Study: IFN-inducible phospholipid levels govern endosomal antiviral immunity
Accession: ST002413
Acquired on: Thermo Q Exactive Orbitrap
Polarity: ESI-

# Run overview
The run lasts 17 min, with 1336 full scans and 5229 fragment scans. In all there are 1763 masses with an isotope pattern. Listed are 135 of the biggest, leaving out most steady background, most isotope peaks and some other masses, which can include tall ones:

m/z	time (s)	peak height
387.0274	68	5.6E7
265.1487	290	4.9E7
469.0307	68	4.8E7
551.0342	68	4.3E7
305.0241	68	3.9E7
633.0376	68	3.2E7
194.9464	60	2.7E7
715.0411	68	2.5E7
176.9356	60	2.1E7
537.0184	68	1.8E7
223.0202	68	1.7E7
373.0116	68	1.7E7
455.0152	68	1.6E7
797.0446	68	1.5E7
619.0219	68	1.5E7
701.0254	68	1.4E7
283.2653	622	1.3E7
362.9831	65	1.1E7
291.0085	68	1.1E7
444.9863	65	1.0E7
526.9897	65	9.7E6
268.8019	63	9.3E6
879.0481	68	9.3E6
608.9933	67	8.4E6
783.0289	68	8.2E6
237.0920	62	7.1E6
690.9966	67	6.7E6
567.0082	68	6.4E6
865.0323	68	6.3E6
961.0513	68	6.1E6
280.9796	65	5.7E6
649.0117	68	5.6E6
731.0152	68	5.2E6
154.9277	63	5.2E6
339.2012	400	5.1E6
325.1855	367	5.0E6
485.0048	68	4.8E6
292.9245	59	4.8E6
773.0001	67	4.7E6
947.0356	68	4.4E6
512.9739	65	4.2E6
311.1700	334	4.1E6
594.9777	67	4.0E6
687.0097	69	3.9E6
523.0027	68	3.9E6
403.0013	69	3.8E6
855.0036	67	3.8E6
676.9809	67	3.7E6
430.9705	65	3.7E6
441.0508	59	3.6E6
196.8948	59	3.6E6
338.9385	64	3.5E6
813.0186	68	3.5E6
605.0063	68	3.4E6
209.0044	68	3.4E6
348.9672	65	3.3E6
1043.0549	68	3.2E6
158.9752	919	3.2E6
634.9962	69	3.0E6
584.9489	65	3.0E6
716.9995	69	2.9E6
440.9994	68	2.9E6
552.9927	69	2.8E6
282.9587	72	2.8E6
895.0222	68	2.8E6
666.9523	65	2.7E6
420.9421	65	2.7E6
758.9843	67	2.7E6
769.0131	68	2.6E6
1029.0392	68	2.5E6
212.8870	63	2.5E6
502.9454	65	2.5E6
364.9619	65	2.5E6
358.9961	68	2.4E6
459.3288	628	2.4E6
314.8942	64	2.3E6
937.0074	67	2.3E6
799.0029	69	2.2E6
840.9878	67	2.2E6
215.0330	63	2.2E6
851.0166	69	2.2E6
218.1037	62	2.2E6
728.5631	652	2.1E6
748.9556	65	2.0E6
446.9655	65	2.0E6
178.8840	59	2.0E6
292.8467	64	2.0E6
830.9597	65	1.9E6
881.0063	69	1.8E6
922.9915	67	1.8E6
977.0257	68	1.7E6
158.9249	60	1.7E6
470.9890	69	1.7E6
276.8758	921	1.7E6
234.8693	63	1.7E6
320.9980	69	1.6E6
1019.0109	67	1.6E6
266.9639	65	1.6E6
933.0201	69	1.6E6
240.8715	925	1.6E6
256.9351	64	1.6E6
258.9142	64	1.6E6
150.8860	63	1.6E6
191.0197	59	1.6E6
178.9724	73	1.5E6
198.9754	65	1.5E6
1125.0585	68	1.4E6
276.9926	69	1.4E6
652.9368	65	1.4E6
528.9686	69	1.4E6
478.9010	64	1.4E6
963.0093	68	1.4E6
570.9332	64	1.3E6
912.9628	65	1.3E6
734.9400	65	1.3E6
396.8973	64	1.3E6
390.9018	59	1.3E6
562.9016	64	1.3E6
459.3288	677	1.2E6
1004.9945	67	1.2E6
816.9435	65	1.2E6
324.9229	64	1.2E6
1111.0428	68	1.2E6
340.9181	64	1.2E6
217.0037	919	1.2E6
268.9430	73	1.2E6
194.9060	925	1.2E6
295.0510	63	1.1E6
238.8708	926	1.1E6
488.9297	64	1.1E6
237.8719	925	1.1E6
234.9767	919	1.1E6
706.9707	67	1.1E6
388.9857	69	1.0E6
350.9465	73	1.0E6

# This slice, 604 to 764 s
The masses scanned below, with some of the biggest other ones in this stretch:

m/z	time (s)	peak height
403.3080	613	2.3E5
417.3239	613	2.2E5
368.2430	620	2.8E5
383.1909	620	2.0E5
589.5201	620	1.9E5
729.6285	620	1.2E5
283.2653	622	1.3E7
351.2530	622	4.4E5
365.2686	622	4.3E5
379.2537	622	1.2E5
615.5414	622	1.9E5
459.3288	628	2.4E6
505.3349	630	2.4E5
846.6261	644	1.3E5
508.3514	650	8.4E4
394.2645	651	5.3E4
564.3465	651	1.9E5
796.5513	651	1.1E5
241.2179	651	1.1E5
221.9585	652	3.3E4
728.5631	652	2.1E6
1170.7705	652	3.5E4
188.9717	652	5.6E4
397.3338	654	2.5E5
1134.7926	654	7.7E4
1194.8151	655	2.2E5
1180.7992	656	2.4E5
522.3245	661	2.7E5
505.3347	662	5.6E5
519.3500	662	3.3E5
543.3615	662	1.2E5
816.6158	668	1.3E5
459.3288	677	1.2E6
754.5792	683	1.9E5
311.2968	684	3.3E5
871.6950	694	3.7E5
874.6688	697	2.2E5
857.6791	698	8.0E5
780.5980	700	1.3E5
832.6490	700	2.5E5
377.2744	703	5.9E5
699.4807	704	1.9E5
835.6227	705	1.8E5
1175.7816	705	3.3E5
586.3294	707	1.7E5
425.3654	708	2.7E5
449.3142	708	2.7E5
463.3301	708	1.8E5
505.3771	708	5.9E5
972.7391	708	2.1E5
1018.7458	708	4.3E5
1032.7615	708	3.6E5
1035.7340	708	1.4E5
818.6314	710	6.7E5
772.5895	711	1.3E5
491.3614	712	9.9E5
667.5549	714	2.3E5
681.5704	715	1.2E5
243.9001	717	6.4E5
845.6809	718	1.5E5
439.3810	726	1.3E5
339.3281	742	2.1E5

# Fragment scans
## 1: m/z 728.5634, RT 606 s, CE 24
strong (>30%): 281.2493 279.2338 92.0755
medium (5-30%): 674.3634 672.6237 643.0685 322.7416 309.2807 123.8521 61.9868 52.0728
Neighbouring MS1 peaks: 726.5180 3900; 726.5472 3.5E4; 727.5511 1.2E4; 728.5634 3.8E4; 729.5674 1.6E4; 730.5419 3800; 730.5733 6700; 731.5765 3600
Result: Composition C41H79NO7P-; not identified further. Estimated probability 0.96. Likely class: Glycerophospholipids. A better scan would help confirm this.
Fragment ions: 279.2338 = C18H31O2- | 281.2493 = C18H33O2- | 309.2807 = C20H37O2-

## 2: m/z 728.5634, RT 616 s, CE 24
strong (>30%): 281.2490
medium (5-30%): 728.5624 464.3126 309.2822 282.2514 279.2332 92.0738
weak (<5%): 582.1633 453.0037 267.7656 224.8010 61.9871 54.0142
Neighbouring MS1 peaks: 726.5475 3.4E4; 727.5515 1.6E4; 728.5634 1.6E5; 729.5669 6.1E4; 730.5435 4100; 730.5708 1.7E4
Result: Likely formula C41H80NO7P ([M-H]-, ion C41H79NO7P-). Estimated probability 0.94. Likely class: Glycerophospholipids.
Fragment ions: 279.2332 = C18H31O2- | 281.2490 = C18H33O2- | 309.2822 = C20H37O2- | 464.3126 = C23H47NO6P- | 728.5624 = C41H79NO7P- (precursor)

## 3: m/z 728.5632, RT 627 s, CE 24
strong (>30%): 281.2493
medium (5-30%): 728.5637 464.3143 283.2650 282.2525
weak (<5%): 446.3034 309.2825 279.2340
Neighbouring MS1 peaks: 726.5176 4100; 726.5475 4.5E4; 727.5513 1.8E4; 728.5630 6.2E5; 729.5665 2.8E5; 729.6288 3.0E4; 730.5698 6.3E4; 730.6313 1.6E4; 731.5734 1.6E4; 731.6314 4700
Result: Likely formula C41H80NO7P ([M-H]-, ion C41H79NO7P-). Estimated probability 0.95. Likely class: Glycerophospholipids.
Fragment ions: 281.2493 = C18H33O2- | 283.2650 = C18H35O2- | 309.2825 = C20H37O2- | 464.3143 = C23H47NO6P- | 728.5637 = C41H79NO7P- (precursor)

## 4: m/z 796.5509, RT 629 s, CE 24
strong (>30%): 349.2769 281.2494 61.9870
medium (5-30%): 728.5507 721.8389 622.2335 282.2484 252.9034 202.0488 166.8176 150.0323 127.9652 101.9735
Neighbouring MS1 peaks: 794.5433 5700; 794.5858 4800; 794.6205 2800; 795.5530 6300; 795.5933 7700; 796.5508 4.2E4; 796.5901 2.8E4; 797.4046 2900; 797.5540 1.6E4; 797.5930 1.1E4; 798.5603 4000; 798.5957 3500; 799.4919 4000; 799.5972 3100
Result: This mass peaks at the same time as that of scan 2, and together they fit one molecule, C41H80NO7P, as [M-H]- there and [M-H+HCOONa]- here. So this ion is probably C42H80NNaO9P-.
Fragment ions: 349.2769 = C22H37O3-

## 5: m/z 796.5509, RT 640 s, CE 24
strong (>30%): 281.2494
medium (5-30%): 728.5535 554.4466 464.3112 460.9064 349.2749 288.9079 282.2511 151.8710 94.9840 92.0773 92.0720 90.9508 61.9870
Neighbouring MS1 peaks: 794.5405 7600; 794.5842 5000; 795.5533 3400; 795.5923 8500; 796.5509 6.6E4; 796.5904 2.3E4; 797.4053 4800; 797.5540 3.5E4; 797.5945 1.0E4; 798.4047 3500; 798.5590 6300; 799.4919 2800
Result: This mass peaks at the same time as that of scan 2, and the two masses fit one molecule, C41H80NO7P, as [M-H]- there and [M-H+HCOONa]- here. The ion is then C42H80NNaO9P-.
Fragment ions: 92.0720 = C3H10NO2- | 464.3112 = C21H48NNaO6P-

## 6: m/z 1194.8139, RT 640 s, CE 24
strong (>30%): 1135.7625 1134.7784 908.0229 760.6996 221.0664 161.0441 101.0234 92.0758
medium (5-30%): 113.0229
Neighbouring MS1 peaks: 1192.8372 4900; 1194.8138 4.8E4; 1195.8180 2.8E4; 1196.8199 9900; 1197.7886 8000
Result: Composition C62H116NO20-; not identified further. A better scan would help confirm this.

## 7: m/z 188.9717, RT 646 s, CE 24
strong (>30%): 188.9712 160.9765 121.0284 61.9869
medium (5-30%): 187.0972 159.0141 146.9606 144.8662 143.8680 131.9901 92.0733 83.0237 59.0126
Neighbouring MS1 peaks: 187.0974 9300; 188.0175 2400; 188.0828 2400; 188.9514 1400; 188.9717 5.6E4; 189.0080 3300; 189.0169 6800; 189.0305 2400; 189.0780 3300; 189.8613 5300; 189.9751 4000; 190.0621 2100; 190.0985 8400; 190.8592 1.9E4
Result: Mass differences fit CO to 160.9765, C2H2O to 146.9606.

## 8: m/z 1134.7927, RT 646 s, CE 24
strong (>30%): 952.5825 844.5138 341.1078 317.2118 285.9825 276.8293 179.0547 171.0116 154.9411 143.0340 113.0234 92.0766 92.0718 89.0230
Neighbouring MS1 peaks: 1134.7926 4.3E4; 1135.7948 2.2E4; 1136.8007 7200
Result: Elutes with scan 6, and the two masses fit one molecule, C60H113NO18, as [M+CH3COO]- there and [M-H]- here. The ion is then C60H112NO18-.
Fragment ions: 92.0718 = C3H10NO2- | 113.0234 = C5H5O3- | 143.0340 = C6H7O4- | 317.2118 = C20H29O3- | 341.1078 = C12H21O11- | 952.5825 = C47H86NO18-

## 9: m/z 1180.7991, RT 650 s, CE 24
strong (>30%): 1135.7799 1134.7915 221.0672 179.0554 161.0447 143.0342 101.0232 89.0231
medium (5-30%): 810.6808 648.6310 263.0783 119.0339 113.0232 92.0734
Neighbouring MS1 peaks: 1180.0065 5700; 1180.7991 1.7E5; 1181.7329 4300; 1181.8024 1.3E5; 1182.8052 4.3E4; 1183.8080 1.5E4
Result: Elutes with scan 6, and the two masses fit one molecule, C60H113NO18, as [M+CH3COO]- there and [M+HCOO]- here. That would make the ion C61H114NO20-.
Fragment ions: 89.0231 = C3H5O3- | 92.0734 = C3H10NO2- | 101.0232 = C4H5O3- | 113.0232 = C5H5O3- | 119.0339 = C4H7O4- | 143.0342 = C6H7O4- | 161.0447 = C6H9O5- | 179.0554 = C6H11O6- | 221.0672 = C8H13O7- | 263.0783 = C10H15O8- | 810.6808 = C48H92NO8- | 1134.7915 = C60H112NO18- | 1135.7799 = C60H111O19-

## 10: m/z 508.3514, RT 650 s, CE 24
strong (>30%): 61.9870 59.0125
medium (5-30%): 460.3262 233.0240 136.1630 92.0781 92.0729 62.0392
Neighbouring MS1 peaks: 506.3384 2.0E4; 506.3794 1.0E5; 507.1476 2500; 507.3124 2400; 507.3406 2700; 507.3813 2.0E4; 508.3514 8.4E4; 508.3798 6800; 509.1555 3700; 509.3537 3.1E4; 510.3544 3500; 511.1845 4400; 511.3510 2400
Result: Tentative formulas, best first: C25H50NO9-, score 0.35.

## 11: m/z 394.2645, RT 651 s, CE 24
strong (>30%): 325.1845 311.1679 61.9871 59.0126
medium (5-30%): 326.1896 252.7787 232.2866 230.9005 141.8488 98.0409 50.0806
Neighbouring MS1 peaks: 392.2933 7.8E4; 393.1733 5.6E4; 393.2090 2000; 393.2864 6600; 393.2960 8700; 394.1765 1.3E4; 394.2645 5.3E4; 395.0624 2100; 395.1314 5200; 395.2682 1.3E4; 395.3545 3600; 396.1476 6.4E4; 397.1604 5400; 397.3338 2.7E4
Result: Tentative formulas, best first: C19H40NO5S-, score 0.09.

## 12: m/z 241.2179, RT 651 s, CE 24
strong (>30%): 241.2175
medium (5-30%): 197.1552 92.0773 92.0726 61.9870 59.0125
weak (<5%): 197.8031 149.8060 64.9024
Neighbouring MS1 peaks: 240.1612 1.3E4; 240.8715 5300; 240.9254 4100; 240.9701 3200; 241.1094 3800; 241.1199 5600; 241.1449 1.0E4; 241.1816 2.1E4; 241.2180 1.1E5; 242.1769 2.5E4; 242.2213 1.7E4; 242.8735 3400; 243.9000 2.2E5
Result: Ion formula probably C15H29O2-. A better scan would help confirm this.

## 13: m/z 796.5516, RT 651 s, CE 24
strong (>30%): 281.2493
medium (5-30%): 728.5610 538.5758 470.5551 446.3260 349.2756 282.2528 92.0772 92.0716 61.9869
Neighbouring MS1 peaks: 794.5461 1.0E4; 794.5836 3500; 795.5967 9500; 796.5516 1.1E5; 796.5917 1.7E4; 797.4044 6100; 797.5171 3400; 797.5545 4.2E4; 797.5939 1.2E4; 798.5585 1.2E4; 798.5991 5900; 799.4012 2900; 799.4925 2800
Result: This mass peaks at the same time as that of scan 2, and together they fit one molecule, C41H80NO7P, as [M-H]- there and [M-H+HCOONa]- here. That would make the ion C42H80NNaO9P-.
Fragment ions: 92.0716 = C3H10NO2-

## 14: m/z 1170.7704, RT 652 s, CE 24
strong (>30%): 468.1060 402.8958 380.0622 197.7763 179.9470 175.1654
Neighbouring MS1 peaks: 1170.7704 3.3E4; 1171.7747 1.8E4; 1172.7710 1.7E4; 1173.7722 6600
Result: Elutes with scan 6, and together they fit one molecule, C60H113NO18, as [M+CH3COO]- there and [M+Cl]- here. That would make the ion C60H113ClNO18-.

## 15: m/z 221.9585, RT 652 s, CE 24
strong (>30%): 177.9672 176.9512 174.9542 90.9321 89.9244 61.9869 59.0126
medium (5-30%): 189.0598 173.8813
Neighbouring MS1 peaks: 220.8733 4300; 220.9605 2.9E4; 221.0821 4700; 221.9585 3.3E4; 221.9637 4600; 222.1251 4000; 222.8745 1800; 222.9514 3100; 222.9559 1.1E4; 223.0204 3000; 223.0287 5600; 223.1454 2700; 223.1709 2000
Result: Likely inorganic or metal-containing ion. Estimated probability 0.80.

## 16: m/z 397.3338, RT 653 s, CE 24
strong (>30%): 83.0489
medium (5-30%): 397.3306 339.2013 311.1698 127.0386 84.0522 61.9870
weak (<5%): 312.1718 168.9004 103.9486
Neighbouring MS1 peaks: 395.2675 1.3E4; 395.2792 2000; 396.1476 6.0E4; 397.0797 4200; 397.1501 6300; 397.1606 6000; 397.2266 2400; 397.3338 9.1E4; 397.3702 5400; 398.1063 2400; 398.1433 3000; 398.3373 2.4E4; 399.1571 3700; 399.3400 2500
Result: Likely formula C24H46O4 ([M-H]-, ion C24H45O4-). Estimated probability 0.97. Likely class: Fatty Acyls.
Possible structures for C24H46O4 [M-H]- (probability): 0.10 6-octadecoxy-6-oxohexanoic acid, CCCCCCCCCCCCCCCCCCOC(=O)CCCCC(=O)O | 0.06 6-(16-methylheptadecoxy)-6-oxohexanoic acid, CC(C)CCCCCCCCCCCCCCCOC(=O)CCCCC(=O)O | 0.03 6-(2-hexyldodecoxy)-6-oxohexanoic acid, CCCCCCCCCCC(CCCCCC)COC(=O)CCCCC(=O)O | 0.03 CC(CCC(COC(=O)CCCCC(=O)O)C(C)CC(C)(C)C)CC(C)(C)C | 0.78 none of these
Fragment ions: 83.0489 = C5H7O- | 397.3306 = C24H45O4- (precursor)

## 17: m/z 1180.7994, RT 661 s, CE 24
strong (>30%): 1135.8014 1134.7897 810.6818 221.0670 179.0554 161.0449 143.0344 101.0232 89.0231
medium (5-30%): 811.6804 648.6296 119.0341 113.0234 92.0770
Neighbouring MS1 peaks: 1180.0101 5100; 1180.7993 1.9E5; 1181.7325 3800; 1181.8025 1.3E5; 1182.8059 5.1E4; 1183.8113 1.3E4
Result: This mass peaks at the same time as that of scan 6, and together they fit one molecule, C60H113NO18, as [M+CH3COO]- there and [M+HCOO]- here. That would make the ion C61H114NO20-.
Fragment ions: 89.0231 = C3H5O3- | 101.0232 = C4H5O3- | 113.0234 = C5H5O3- | 119.0341 = C4H7O4- | 143.0344 = C6H7O4- | 161.0449 = C6H9O5- | 179.0554 = C6H11O6- | 221.0670 = C8H13O7- | 810.6818 = C48H92NO8- | 1134.7897 = C60H112NO18-

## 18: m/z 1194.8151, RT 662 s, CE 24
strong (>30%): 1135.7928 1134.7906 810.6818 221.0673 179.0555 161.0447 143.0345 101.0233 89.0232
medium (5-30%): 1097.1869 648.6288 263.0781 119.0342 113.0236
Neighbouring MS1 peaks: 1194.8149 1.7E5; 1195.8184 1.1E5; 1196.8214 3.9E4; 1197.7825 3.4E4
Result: Ion formula probably C62H116NO20-. A better scan would help confirm this. Estimated probability 0.80.
Possible structures for C60H113NO18 [M+CH3COO]- (probability): 0.17 CCCCCCCCCCCCCC=CC(O)C(COC1OC(COC2OC(CO)C(OC3OC(CO)C(O)C(O)C3O)C(O)C2O)C(O)C(O)C1O)NC(=O)CCCCCCCCCCCCCCCCCCCCCCC | 0.10 CCCCCCCCCCCCCC=CC(O)C(COC1OC(CO)C(O)C(OC2OC(CO)C(O)C(O)C2O)C1OC1OC(CO)C(O)C(O)C1O)NC(=O)CCCCCCCCCCCCCCCCCCCCCCC | 0.08 iGb3Cer d18:1/24:0, CCCCCCCCCCCCCC=CC(O)C(COC1OC(CO)C(OC2OC(CO)C(O)C(OC3OC(CO)C(O)C(O)C3O)C2O)C(O)C1O)NC(=O)CCCCCCCCCCCCCCCCCCCCCCC | 0.06 CCCCCCCCCCCCCC=CC(O)C(COC1OC(CO)C(OC2OC(CO)C(OC3OC(CO)C(O)C(O)C3O)C(O)C2O)C(O)C1O)NC(=O)CCCCCCCCCCCCCCCCCCCCCCC | 0.06 iGb3Cer d18:0/24:1, CCCCCCCCC=CCCCCCCCCCCCCCC(=O)NC(COC1OC(CO)C(OC2OC(CO)C(O)C(OC3OC(CO)C(O)C(O)C3O)C2O)C(O)C1O)C(O)CCCCCCCCCCCCCCC | 0.53 none of these
Fragment ions: 89.0232 = C3H5O3- | 101.0233 = C4H5O3- | 113.0236 = C5H5O3- | 119.0342 = C4H7O4- | 143.0345 = C6H7O4- | 161.0447 = C6H9O5- | 179.0555 = C6H11O6- | 221.0673 = C8H13O7- | 263.0781 = C10H15O8- | 810.6818 = C48H92NO8- | 1134.7906 = C60H112NO18-

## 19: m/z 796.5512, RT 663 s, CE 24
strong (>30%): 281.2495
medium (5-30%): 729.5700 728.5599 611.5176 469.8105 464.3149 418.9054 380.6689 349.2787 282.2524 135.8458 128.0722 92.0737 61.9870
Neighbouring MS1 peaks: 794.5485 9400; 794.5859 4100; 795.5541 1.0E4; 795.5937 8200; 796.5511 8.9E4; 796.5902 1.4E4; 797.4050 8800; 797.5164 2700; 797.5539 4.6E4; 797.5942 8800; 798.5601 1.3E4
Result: This mass peaks at the same time as that of scan 2, and the two masses fit one molecule, C41H80NO7P, as [M-H]- there and [M-H+HCOONa]- here. That would make the ion C42H80NNaO9P-.
Fragment ions: 128.0722 = C6H10NO2-

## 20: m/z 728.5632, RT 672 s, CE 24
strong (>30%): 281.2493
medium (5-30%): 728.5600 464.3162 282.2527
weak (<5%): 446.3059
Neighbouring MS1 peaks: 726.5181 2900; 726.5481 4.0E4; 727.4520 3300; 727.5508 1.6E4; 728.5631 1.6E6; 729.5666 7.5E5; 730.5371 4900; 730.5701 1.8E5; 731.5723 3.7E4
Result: Ion formula probably C41H79NO7P-. Estimated probability 0.66. Likely class: Glycerophospholipids.
Fragment ions: 281.2493 = C18H33O2- | 464.3162 = C23H47NO6P- | 728.5600 = C41H79NO7P- (precursor)

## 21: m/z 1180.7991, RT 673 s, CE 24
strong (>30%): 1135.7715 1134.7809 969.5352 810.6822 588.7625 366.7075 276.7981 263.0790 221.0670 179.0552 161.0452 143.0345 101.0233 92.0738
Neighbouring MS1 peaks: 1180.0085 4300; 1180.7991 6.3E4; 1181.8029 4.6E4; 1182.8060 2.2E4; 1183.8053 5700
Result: This mass peaks at the same time as that of scan 6, and the two masses fit one molecule, C60H113NO18, as [M+CH3COO]- there and [M+HCOO]- here. So this ion is probably C61H114NO20-.
Fragment ions: 101.0233 = C4H5O3- | 143.0345 = C6H7O4- | 161.0452 = C6H9O5- | 179.0552 = C6H11O6- | 221.0670 = C8H13O7- | 263.0790 = C10H15O8- | 810.6822 = C48H92NO8- | 1134.7809 = C60H112NO18- | 1135.7715 = C60H111O19-

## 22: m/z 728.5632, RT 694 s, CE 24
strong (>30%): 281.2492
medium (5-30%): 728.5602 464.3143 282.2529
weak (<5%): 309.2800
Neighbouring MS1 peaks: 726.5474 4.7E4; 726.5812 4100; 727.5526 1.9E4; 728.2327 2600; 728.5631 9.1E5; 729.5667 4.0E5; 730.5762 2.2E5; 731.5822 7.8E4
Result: Ion formula probably C41H79NO7P-. Estimated probability 0.66. Likely class: Glycerophospholipids.
Fragment ions: 281.2492 = C18H33O2- | 464.3143 = C23H47NO6P- | 728.5602 = C41H79NO7P- (precursor)

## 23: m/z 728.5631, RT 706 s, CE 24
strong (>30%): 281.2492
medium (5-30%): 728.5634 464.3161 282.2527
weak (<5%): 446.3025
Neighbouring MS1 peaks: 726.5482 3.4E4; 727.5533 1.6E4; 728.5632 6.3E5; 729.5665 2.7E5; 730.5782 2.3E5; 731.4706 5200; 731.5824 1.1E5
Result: Ion formula probably C41H79NO7P-. Estimated probability 0.66. Likely class: Glycerophospholipids.
Fragment ions: 281.2492 = C18H33O2- | 464.3161 = C23H47NO6P- | 728.5634 = C41H79NO7P- (precursor)

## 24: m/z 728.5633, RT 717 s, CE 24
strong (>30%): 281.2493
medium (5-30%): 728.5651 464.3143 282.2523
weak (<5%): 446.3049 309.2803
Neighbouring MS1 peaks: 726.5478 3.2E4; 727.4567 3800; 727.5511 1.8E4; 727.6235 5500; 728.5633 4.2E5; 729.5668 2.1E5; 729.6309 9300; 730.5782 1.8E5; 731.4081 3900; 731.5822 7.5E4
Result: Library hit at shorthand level: PE O-36:2 | C41H80NO7P | [M-H]-. Sum composition; the individual chains are not resolved.
Fragment ions: 281.2493 = C18H33O2- | 309.2803 = C20H37O2- | 446.3049 = C23H45NO5P- | 464.3143 = C23H47NO6P- | 728.5651 = C41H79NO7P- (precursor)

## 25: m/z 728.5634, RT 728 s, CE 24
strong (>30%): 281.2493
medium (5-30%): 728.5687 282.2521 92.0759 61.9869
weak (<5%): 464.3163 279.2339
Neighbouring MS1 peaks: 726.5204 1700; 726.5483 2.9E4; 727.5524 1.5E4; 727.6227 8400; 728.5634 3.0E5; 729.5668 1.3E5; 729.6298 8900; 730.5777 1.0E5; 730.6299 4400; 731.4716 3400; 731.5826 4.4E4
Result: C41H80NO7P, seen as [M-H]-: PE O-36:2. Compound class: ether phosphatidylethanolamine.
Fragment ions: 279.2339 = C18H31O2- | 281.2493 = C18H33O2- | 464.3163 = C23H47NO6P- | 728.5687 = C41H79NO7P- (precursor)

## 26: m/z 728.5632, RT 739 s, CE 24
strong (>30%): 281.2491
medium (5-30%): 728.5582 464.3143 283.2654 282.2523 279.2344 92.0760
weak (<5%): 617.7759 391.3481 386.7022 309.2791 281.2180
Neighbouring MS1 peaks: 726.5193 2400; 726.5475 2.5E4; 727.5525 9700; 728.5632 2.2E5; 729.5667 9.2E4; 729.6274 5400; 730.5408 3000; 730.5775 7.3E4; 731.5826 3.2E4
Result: Likely formula C41H80NO7P ([M-H]-, ion C41H79NO7P-). Estimated probability 0.96. Likely class: Glycerophospholipids.
Fragment ions: 279.2344 = C18H31O2- | 281.2491 = C18H33O2- | 283.2654 = C18H35O2- | 464.3143 = C23H47NO6P- | 728.5582 = C41H79NO7P- (precursor)

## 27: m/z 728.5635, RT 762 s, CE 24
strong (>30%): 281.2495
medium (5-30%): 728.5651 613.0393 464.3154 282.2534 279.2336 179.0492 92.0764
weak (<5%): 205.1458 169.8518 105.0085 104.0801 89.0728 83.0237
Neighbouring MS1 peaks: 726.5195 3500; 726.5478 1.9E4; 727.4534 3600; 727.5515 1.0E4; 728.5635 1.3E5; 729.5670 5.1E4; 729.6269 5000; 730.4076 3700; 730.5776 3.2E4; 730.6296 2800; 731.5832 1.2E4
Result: Likely formula C41H80NO7P ([M-H]-, ion C41H79NO7P-). Estimated probability 0.94.
Fragment ions: 205.1458 = C10H21O4- | 279.2336 = C18H31O2- | 281.2495 = C18H33O2- | 464.3154 = C23H47NO6P- | 728.5651 = C41H79NO7P- (precursor)

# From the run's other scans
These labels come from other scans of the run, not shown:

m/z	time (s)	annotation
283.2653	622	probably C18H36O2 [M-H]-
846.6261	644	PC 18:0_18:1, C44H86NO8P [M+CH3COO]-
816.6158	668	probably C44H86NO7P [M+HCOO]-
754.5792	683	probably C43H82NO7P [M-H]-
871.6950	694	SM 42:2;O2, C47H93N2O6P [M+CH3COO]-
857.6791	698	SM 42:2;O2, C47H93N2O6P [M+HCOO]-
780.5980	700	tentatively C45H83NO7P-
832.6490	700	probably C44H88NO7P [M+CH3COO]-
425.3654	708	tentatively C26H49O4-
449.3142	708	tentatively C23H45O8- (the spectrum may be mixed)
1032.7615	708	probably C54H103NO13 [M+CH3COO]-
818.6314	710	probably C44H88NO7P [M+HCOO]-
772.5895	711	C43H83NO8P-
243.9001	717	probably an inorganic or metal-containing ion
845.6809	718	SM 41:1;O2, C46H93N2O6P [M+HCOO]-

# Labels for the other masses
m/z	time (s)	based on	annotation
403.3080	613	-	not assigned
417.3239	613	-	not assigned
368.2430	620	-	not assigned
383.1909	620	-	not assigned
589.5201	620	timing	probably [2M+Na-2H]- of the molecule that gives 283.2653 (C18H36O2)
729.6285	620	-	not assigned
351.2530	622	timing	probably [M-H+HCOONa]- of the molecule that gives 283.2653 (C18H36O2)
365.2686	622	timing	probably [M-H+CH3COONa]- of the molecule that gives 283.2653 (C18H36O2)
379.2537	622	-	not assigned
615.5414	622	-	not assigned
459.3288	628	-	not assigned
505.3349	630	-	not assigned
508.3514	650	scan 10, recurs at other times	not assigned (perhaps background, or a peak's tail)
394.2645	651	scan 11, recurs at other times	not assigned (perhaps background, or a peak's tail)
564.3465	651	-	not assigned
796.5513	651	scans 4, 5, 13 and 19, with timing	probably [M-H+HCOONa]- of the molecule that gives 728.5631 (putatively PE O-36:2)
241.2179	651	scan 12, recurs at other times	tentatively C15H29O2- (perhaps background, or a peak's tail)
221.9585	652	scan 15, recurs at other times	probably an inorganic or metal-containing ion (perhaps background, or a peak's tail)
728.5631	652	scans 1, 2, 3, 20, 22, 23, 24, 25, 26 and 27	putatively PE O-36:2, C41H80NO7P [M-H]-
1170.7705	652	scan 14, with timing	probably [M+Cl]- of the molecule that gives 1180.7992 (C60H113NO18)
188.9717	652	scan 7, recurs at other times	not assigned (perhaps background, or a peak's tail)
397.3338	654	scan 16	probably C24H46O4 [M-H]-
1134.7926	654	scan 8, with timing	probably [M-H]- of the molecule that gives 1180.7992 (C60H113NO18)
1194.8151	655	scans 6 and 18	probably C62H116NO20-
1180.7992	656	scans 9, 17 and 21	C61H114NO20-, which with 1134.7926 and 1170.7705 fits [M+HCOO]- of C60H113NO18
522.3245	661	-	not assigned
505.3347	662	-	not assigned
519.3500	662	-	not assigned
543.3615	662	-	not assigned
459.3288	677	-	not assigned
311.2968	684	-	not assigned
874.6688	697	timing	probably [M+NO3]- of the molecule that gives 857.6791 (SM 42:2;O2)
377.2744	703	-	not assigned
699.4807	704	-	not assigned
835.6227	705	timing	probably [M+NO3]- of the molecule that gives 818.6314 (C44H88NO7P)
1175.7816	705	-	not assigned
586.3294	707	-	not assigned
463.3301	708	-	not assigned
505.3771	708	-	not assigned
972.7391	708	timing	probably [M-H]- of the molecule that gives 1032.7615 (C54H103NO13)
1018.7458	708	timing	probably [M+HCOO]- of the molecule that gives 1032.7615 (C54H103NO13)
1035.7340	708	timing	probably [M+NO3]- of the molecule that gives 1032.7615 (C54H103NO13)
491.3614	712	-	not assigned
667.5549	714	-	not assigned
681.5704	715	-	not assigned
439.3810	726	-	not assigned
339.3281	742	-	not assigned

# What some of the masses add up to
- At 622 s, 4 masses probably come from one molecule, C18H36O2: 283.2653 [M-H]-, 351.2530 [M-H+HCOONa]-, 365.2686 [M-H+CH3COONa]- and 589.5201 [2M+Na-2H]-.
- At 652 s, 2 masses probably come from one molecule, putatively PE O-36:2 (C41H80NO7P): 728.5631 [M-H]- and 796.5513 [M-H+HCOONa]-.
- At 656 s, 3 masses probably come from one molecule, C60H113NO18: 1180.7992 [M+HCOO]-, 1134.7926 [M-H]- and 1170.7705 [M+Cl]-.
- At 698 s, 2 masses probably come from one molecule, SM 42:2;O2 (C47H93N2O6P): 857.6791 [M+HCOO]- and 874.6688 [M+NO3]-.
- At 708 s, 4 masses probably come from one molecule, C54H103NO13: 1032.7615 [M+CH3COO]-, 972.7391 [M-H]-, 1018.7458 [M+HCOO]- and 1035.7340 [M+NO3]-.
- At 710 s, 2 masses probably come from one molecule, C44H88NO7P: 818.6314 [M+HCOO]- and 835.6227 [M+NO3]-.